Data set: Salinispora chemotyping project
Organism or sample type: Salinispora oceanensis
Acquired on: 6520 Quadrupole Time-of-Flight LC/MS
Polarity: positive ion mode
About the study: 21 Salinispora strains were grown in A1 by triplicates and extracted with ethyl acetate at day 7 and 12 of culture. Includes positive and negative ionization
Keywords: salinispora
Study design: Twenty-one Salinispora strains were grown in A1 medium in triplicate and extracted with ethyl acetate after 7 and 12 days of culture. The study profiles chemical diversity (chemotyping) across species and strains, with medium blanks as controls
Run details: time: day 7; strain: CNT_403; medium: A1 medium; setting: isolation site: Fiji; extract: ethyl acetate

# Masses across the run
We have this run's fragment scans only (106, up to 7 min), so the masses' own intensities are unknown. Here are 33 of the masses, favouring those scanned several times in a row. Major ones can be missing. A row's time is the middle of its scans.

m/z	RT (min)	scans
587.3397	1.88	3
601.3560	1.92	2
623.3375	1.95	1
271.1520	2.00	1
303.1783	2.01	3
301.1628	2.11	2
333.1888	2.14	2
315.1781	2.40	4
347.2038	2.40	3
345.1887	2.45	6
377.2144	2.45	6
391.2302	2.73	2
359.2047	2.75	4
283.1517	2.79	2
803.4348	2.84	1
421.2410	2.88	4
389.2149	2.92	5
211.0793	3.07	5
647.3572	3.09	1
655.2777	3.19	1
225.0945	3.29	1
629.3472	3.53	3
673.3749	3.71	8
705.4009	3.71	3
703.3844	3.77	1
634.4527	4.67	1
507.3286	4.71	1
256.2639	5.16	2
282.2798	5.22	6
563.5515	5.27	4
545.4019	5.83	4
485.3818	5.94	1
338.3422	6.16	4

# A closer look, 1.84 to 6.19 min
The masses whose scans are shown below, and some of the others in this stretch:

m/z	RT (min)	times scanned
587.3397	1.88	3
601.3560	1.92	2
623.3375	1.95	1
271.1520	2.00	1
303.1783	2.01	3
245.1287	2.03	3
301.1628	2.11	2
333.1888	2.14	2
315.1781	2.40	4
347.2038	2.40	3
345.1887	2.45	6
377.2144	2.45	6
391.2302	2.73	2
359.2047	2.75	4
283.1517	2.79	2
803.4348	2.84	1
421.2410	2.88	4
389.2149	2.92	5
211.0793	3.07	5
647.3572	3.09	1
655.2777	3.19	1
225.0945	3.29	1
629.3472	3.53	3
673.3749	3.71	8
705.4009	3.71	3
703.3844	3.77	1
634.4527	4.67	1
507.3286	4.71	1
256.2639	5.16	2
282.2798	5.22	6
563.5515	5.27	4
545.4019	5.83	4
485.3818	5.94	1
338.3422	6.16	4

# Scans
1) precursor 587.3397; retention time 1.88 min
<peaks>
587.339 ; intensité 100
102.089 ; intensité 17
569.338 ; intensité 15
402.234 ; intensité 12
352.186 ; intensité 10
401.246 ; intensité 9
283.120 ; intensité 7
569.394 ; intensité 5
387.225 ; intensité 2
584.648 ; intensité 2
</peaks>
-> Likely desmethylenylnocardamine, O=C1CCC(=O)N(O)CCCCCNC(=O)CCC(=O)N(O)CCCCNC(=O)CCC(=O)N(O)CCCCCN1 (C26H46N6O9, [M+H]+). This scan alone may not settle the call. Confidence 0.84.
Chance of each structure for C26H46N6O9 [M+H]+: desmethylenylnocardamine, O=C1CCC(=O)N(O)CCCCCNC(=O)CCC(=O)N(O)CCCCNC(=O)CCC(=O)N(O)CCCCCN1 (0.84); other (0.16)
Peak formulas, by exact mass: 587.339 C26H47N6O9+ precursor; 402.234 C17H32N5O6+; 401.246 C16H37N2O9+; 387.225 C17H31N4O6+; 352.186 C17H26N3O5+

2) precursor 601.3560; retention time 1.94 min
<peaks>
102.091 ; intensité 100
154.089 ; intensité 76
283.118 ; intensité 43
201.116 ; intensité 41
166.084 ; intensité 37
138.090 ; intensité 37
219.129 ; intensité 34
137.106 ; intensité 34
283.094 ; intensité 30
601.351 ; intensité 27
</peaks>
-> Likely deferrioxamine E, O=C1CCC(O)=NCCCCCN(O)C(=O)CCC(O)=NCCCCCN(O)C(=O)CCC(O)=NCCCCCN1O (C27H48N6O9, [M+H]+). Confidence 0.78.
Chance of each structure for C27H48N6O9 [M+H]+: deferrioxamine E, O=C1CCC(O)=NCCCCCN(O)C(=O)CCC(O)=NCCCCCN(O)C(=O)CCC(O)=NCCCCCN1O (0.78); other (0.22)
Peak formulas, by exact mass: 601.351 C27H49N6O9+ precursor; 138.090 C8H12NO+; 137.106 C8H13N2+; 102.091 C5H12NO+

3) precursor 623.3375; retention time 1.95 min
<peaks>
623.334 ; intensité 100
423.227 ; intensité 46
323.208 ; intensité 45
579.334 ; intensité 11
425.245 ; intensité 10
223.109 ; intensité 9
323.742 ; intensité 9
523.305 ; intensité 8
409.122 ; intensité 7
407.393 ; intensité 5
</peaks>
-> Elutes with scan 2, and the two masses fit one molecule, C27H48N6O9, as [M+H]+ there and [M+Na]+ here. [M+Na]+ of C27H48N6O9; best candidate, uncertain: deferrioxamine E, O=C1CCC(O)=NCCCCCN(O)C(=O)CCC(O)=NCCCCCN(O)C(=O)CCC(O)=NCCCCCN1O. This scan alone may not settle the call. Confidence 0.54.
Chance of each structure for C27H48N6O9 [M+Na]+: deferrioxamine E, O=C1CCC(O)=NCCCCCN(O)C(=O)CCC(O)=NCCCCCN(O)C(=O)CCC(O)=NCCCCCN1O (0.54); other (0.46)
Peak formulas, by exact mass: 623.334 C27H48N6NaO9+ precursor; 423.227 C25H31N2O4+; 409.122 C16H22N2NaO9+

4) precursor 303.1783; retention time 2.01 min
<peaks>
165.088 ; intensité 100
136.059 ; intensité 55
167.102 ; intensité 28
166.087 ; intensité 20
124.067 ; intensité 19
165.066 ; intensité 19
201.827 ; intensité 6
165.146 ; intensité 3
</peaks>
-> Tentative composition C11H23N6O4+. This scan alone may not settle the call. Confidence 0.89.
Peak formulas, by exact mass: 167.102 C5H15N2O4+; 165.066 C8H9N2O2+

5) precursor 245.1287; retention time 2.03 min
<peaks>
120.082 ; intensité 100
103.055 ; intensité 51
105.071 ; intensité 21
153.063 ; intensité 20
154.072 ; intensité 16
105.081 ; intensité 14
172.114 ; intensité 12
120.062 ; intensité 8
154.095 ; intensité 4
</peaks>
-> Composition C14H17N2O2+; not identified further. This scan alone may not settle the call.

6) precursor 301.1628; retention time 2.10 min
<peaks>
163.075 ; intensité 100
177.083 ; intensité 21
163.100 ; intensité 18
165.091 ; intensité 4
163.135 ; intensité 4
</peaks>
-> C11H21N6O4+; most likely C11H20N6O4 as [M+H]+. No structure assigned. This scan alone may not settle the call. Confidence 0.84.

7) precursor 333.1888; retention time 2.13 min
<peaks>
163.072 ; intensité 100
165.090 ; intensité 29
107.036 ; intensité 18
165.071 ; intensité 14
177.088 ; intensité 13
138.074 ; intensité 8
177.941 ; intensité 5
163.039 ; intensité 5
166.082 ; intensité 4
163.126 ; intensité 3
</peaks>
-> C12H25N6O5+; most likely C12H24N6O5 as [M+H]+. No structure assigned. This scan alone may not settle the call. Confidence 0.91.
Chance of each structure for C12H24N6O5 [M+H]+: COCN(COC)c1nc(NCO)nc(N(COC)COC)n1 (0.42); COCNc1nc(N(CO)COC)nc(N(COC)COC)n1 (0.27); other (0.31)
Peak formulas, by exact mass: 177.088 C7H9N6+; 107.036 C4H3N4+

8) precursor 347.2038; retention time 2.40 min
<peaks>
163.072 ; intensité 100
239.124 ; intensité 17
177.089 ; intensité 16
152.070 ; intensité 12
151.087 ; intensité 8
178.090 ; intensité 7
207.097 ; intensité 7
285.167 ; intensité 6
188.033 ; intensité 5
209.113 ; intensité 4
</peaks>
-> [M+H]+ of C13H26N6O5; best candidate, uncertain: COCNc1nc(N(COC)COC)nc(N(COC)COC)n1. Confidence 0.66. Class: Triazines.
Chance of each structure for C13H26N6O5 [M+H]+: COCNc1nc(N(COC)COC)nc(N(COC)COC)n1 (0.66); other (0.34)
Peak formulas, by exact mass: 285.167 C11H21N6O3+; 209.113 C7H17N2O5+; 207.097 C7H15N2O5+; 163.072 C6H7N6+; 152.070 C8H10NO2+; 151.087 C8H11N2O+

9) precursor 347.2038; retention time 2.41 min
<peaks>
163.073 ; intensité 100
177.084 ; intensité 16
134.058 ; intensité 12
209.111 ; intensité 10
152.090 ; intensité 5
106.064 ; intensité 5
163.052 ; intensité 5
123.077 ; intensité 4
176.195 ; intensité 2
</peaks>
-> [M+H]+ of C13H26N6O5; best candidate, uncertain: COCNc1nc(N(COC)COC)nc(N(COC)COC)n1. This scan alone may not settle the call. Confidence 0.64.
Chance of each structure for C13H26N6O5 [M+H]+: COCNc1nc(N(COC)COC)nc(N(COC)COC)n1 (0.64); other (0.36)
Peak formulas, by exact mass: 163.073 C6H7N6+

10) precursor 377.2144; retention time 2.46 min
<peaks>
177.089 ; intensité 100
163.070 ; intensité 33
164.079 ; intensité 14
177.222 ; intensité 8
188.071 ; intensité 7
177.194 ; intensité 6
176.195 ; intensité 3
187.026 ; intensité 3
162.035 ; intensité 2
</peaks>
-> Likely COCN(CO)c1nc(N(COC)COC)nc(N(COC)COC)n1 or a close isomer (C14H28N6O6, [M+H]+). Confidence 0.71.
Chance of each structure for C14H28N6O6 [M+H]+: COCN(CO)c1nc(N(COC)COC)nc(N(COC)COC)n1 (0.47); COCN(COC)c1nc(N(COC)COC)nc(N(COC)OC)n1 (0.09); other (0.44)
Peak formulas, by exact mass: 188.071 C11H10NO2+; 163.070 C5H11N2O4+

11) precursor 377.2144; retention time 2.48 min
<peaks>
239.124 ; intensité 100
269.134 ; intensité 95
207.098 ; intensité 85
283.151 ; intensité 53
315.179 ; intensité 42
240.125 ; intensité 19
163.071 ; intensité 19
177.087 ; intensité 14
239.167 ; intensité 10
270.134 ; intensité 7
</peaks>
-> [M+H]+ of C14H28N6O6; best candidate, uncertain: COCN(CO)c1nc(N(COC)COC)nc(N(COC)COC)n1. Confidence 0.53.
Chance of each structure for C14H28N6O6 [M+H]+: COCN(CO)c1nc(N(COC)COC)nc(N(COC)COC)n1 (0.53); COCN(COC)c1nc(N(COC)COC)nc(N(COC)OC)n1 (0.04); other (0.43)
Peak formulas, by exact mass: 283.151 C11H19N6O3+; 239.124 C8H19N2O6+; 177.087 C6H13N2O4+; 163.071 C5H11N2O4+

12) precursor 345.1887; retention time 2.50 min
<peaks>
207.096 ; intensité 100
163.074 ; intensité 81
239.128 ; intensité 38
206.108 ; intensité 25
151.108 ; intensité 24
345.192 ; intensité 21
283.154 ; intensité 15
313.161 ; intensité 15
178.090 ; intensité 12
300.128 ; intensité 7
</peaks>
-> Mass differences fit CH4O to 313.161. No confident formula. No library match.

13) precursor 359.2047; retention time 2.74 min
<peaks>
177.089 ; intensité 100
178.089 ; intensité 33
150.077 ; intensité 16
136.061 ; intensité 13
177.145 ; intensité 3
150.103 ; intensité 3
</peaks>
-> Composition C14H27N6O5+; not identified further. This scan alone may not settle the call. Confidence 0.95.
Peak formulas, by exact mass: 177.089 C7H9N6+; 150.077 C6H8N5+

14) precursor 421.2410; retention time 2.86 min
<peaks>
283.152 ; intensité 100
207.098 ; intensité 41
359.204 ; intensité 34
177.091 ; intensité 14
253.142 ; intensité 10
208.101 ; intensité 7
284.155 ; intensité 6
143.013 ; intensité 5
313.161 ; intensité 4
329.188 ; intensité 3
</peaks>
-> Likely COCOCN(COC)c1nc(N(COC)COC)nc(N(COC)COC)n1 (C16H32N6O7, [M+H]+). Confidence 0.74. Class: Organonitrogen compounds.
Chance of each structure for C16H32N6O7 [M+H]+: COCOCN(COC)c1nc(N(COC)COC)nc(N(COC)COC)n1 (0.74); other (0.26)
Peak formulas, by exact mass: 359.204 C14H27N6O5+ from *CN(COC)c1nc(N(COC)COC)nc(N(COC)COC)n1; 177.091 C11H13O2+

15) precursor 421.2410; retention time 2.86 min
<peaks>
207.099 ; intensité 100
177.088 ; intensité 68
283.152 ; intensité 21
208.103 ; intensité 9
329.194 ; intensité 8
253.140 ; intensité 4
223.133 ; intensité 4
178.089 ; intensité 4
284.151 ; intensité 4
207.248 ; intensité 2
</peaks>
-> Likely COCOCN(COC)c1nc(N(COC)COC)nc(N(COC)COC)n1 (C16H32N6O7, [M+H]+). Confidence 0.75. Class: Organonitrogen compounds.
Chance of each structure for C16H32N6O7 [M+H]+: COCOCN(COC)c1nc(N(COC)COC)nc(N(COC)COC)n1 (0.75); other (0.25)
Peak formulas, by exact mass: 329.194 C13H25N6O4+; 253.140 C9H21N2O6+; 207.099 C8H11N6O+

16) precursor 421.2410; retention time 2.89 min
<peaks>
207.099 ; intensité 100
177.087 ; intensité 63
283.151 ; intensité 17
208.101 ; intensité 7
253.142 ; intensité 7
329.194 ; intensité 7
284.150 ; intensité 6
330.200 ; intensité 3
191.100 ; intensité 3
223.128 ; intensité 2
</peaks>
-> Likely COCOCN(COC)c1nc(N(COC)COC)nc(N(COC)COC)n1 (C16H32N6O7, [M+H]+). Confidence 0.75. Class: Organonitrogen compounds.
Chance of each structure for C16H32N6O7 [M+H]+: COCOCN(COC)c1nc(N(COC)COC)nc(N(COC)COC)n1 (0.75); other (0.25)
Peak formulas, by exact mass: 329.194 C13H25N6O4+; 283.151 C10H23N2O7+; 207.099 C8H11N6O+

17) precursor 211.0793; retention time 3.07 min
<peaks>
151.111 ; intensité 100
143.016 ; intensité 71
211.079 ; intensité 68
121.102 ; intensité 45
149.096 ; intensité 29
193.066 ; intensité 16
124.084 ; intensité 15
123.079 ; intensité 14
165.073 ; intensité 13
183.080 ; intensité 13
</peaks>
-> C11H15O2S+; most likely C11H14O2S as [M+H]+. No structure assigned. This scan alone may not settle the call. Confidence 0.82.
Chance of each structure for C11H14O2S [M+H]+: Lopac-T-9567, C=CC(C)=CC1(C)SC(=O)C(C)=C1O (0.38); CC=CC(C)=CC1(C)SC(=O)C=C1O (0.15); C=CC(C)=CC1(C)SC(O)=C(C)C1=O (0.04); other (0.43)
Peak formulas, by exact mass: 211.079 C11H15O2S+ precursor; 165.073 C10H13S+; 151.111 C10H15O+; 149.096 C10H13O+; 143.016 C6H7O2S+; 123.079 C8H11O+

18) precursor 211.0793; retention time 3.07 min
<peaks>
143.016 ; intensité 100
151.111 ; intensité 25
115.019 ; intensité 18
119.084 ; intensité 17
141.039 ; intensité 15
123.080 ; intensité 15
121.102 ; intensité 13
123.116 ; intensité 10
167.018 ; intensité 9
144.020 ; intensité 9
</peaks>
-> C11H15O2S+; most likely C11H14O2S as [M+H]+. No structure assigned. Confidence 0.81.
Chance of each structure for C11H14O2S [M+H]+: Lopac-T-9567, C=CC(C)=CC1(C)SC(=O)C(C)=C1O (0.29); 6-(4-methylsulfanylpent-3-enyl)pyran-2-one, CSC(C)=CCCc1cccc(=O)o1 (0.05); other (0.66)
Peak formulas, by exact mass: 151.111 C10H15O+; 143.016 C6H7O2S+; 123.116 C9H15+; 123.080 C8H11O+; 119.084 C9H11+

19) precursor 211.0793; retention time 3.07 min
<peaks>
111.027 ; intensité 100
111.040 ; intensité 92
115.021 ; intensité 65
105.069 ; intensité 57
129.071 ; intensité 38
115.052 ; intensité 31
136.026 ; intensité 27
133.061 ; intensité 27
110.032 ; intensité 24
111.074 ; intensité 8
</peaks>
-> Tentative composition C11H15O2S+. Confidence 0.61.
Peak formulas, by exact mass: 129.071 C10H9+; 115.021 C5H7OS+; 111.027 C6H7S+; 105.069 C8H9+

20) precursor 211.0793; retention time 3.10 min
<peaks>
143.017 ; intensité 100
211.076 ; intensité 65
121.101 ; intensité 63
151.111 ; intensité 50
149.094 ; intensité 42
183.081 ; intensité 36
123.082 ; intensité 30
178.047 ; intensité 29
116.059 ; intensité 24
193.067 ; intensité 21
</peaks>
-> Mass differences fit C5H8 to 143.017. Ranked ion formulas (unconfirmed): C11H15O2S+ 0.64. Under C11H15O2S+: fragment formulas: 193.067 C11H13OS+, 151.111 C10H15O+, 143.017 C6H7O2S+, 121.101 C9H13+. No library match.

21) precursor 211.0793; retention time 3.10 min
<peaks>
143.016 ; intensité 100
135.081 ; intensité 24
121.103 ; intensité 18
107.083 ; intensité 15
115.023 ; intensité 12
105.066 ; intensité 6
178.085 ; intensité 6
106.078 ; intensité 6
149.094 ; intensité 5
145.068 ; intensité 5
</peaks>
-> C11H15O2S+; most likely C11H14O2S as [M+H]+. No structure assigned. Confidence 0.76.
Chance of each structure for C11H14O2S [M+H]+: Lopac-T-9567, C=CC(C)=CC1(C)SC(=O)C(C)=C1O (0.19); cyclopentylsulfonylbenzene, O=S(=O)(c1ccccc1)C1CCCC1 (0.04); other (0.77)
Peak formulas, by exact mass: 145.068 C7H13OS+; 143.016 C6H7O2S+; 135.081 C9H11O+

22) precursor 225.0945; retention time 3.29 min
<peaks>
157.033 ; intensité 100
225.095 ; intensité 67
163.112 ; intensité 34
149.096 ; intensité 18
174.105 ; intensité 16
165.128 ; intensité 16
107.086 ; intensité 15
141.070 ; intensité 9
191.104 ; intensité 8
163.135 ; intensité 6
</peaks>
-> Low-mass fragments fit 163.112 C11H15O+, 107.086 C8H11+. No confident formula. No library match.

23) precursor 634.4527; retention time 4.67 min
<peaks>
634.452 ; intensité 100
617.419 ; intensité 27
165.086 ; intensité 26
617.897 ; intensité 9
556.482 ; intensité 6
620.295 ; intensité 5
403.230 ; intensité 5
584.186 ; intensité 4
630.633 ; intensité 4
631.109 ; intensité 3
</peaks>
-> Composition C33H64NO10+; not identified further. This scan alone may not settle the call.

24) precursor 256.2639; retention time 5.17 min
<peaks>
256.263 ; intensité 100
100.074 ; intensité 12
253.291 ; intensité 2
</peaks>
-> Composition C16H34NO+; not identified further. This scan alone may not settle the call.

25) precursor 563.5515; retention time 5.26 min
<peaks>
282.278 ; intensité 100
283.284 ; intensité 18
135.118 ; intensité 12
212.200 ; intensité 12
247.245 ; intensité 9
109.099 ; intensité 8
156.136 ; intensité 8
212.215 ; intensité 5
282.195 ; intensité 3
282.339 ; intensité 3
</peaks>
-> Composition C36H71N2O2+; not identified further. This scan alone may not settle the call. Confidence 0.95.
Peak formulas, by exact mass: 282.278 C18H36NO+; 212.200 C13H26NO+

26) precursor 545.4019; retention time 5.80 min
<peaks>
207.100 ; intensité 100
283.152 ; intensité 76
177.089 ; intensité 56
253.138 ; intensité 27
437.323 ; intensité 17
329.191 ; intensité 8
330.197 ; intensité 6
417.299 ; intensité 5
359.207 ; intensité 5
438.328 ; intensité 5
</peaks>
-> C26H53N6O6+; most likely C26H52N6O6 as [M+H]+. No structure assigned. Confidence 0.78.
Chance of each structure for C26H52N6O6 [M+H]+: CCCCCCCCCCCCOCN(COC)c1nc(N(COC)COC)nc(N(COC)COC)n1 (in silico) (0.22); other (0.78)
Peak formulas, by exact mass: 437.323 C24H43N3O4+•; 329.191 C13H25N6O4+; 253.138 C9H21N2O6+; 177.089 C7H9N6+

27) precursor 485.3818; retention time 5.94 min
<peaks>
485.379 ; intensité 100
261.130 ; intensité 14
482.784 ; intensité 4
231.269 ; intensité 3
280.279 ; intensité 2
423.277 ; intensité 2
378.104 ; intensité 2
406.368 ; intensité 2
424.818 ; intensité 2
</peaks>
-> Tentative composition C26H54NaO6+.

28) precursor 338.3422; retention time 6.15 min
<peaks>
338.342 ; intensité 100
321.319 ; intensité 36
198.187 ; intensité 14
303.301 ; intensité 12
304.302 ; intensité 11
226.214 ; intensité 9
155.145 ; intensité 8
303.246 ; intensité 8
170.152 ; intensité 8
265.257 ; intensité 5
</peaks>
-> Tentative composition C22H44NO+. This scan alone may not settle the call.

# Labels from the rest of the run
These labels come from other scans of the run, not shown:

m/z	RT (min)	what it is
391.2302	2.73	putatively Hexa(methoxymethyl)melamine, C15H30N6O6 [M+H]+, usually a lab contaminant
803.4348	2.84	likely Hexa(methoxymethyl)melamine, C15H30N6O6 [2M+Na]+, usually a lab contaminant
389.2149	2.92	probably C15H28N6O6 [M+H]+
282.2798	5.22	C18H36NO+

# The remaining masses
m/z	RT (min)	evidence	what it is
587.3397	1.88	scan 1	likely desmethylenylnocardamine, C26H46N6O9 [M+H]+
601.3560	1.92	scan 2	likely deferrioxamine E, C27H48N6O9 [M+H]+
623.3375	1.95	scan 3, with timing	probably [M+Na]+ of the molecule that gives 601.3560 (likely deferrioxamine E)
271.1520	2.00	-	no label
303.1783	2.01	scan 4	tentatively C11H23N6O4+
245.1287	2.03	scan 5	probably C14H17N2O2+
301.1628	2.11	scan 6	probably C11H20N6O4 [M+H]+
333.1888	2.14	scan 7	probably C12H24N6O5 [M+H]+
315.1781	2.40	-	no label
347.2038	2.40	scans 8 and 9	tentatively COCNc1nc(N(COC)COC)nc(N(COC)COC)n1, C13H26N6O5 [M+H]+, usually a lab contaminant
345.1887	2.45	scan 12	no label
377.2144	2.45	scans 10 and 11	likely COCN(CO)c1nc(N(COC)COC)nc(N(COC)COC)n1 or an isomer, C14H28N6O6 [M+H]+, usually a lab contaminant
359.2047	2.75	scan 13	probably C14H27N6O5+
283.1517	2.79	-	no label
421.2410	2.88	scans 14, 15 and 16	likely COCOCN(COC)c1nc(N(COC)COC)nc(N(COC)COC)n1, C16H32N6O7 [M+H]+, usually a lab contaminant
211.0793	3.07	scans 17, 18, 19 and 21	probably C11H14O2S [M+H]+
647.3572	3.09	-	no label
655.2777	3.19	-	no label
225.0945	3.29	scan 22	no label
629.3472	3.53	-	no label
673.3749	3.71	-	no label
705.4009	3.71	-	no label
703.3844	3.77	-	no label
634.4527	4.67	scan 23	probably C33H64NO10+
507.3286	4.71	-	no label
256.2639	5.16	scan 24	probably C16H34NO+
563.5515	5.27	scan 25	probably C36H71N2O2+
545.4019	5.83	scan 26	probably C26H52N6O6 [M+H]+
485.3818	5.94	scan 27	tentatively C26H54NaO6+
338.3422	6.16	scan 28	tentatively C22H44NO+

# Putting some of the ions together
- At 1.92 min, 2 masses probably come from one molecule, likely deferrioxamine E (C27H48N6O9): 601.3560 [M+H]+ and 623.3375 [M+Na]+.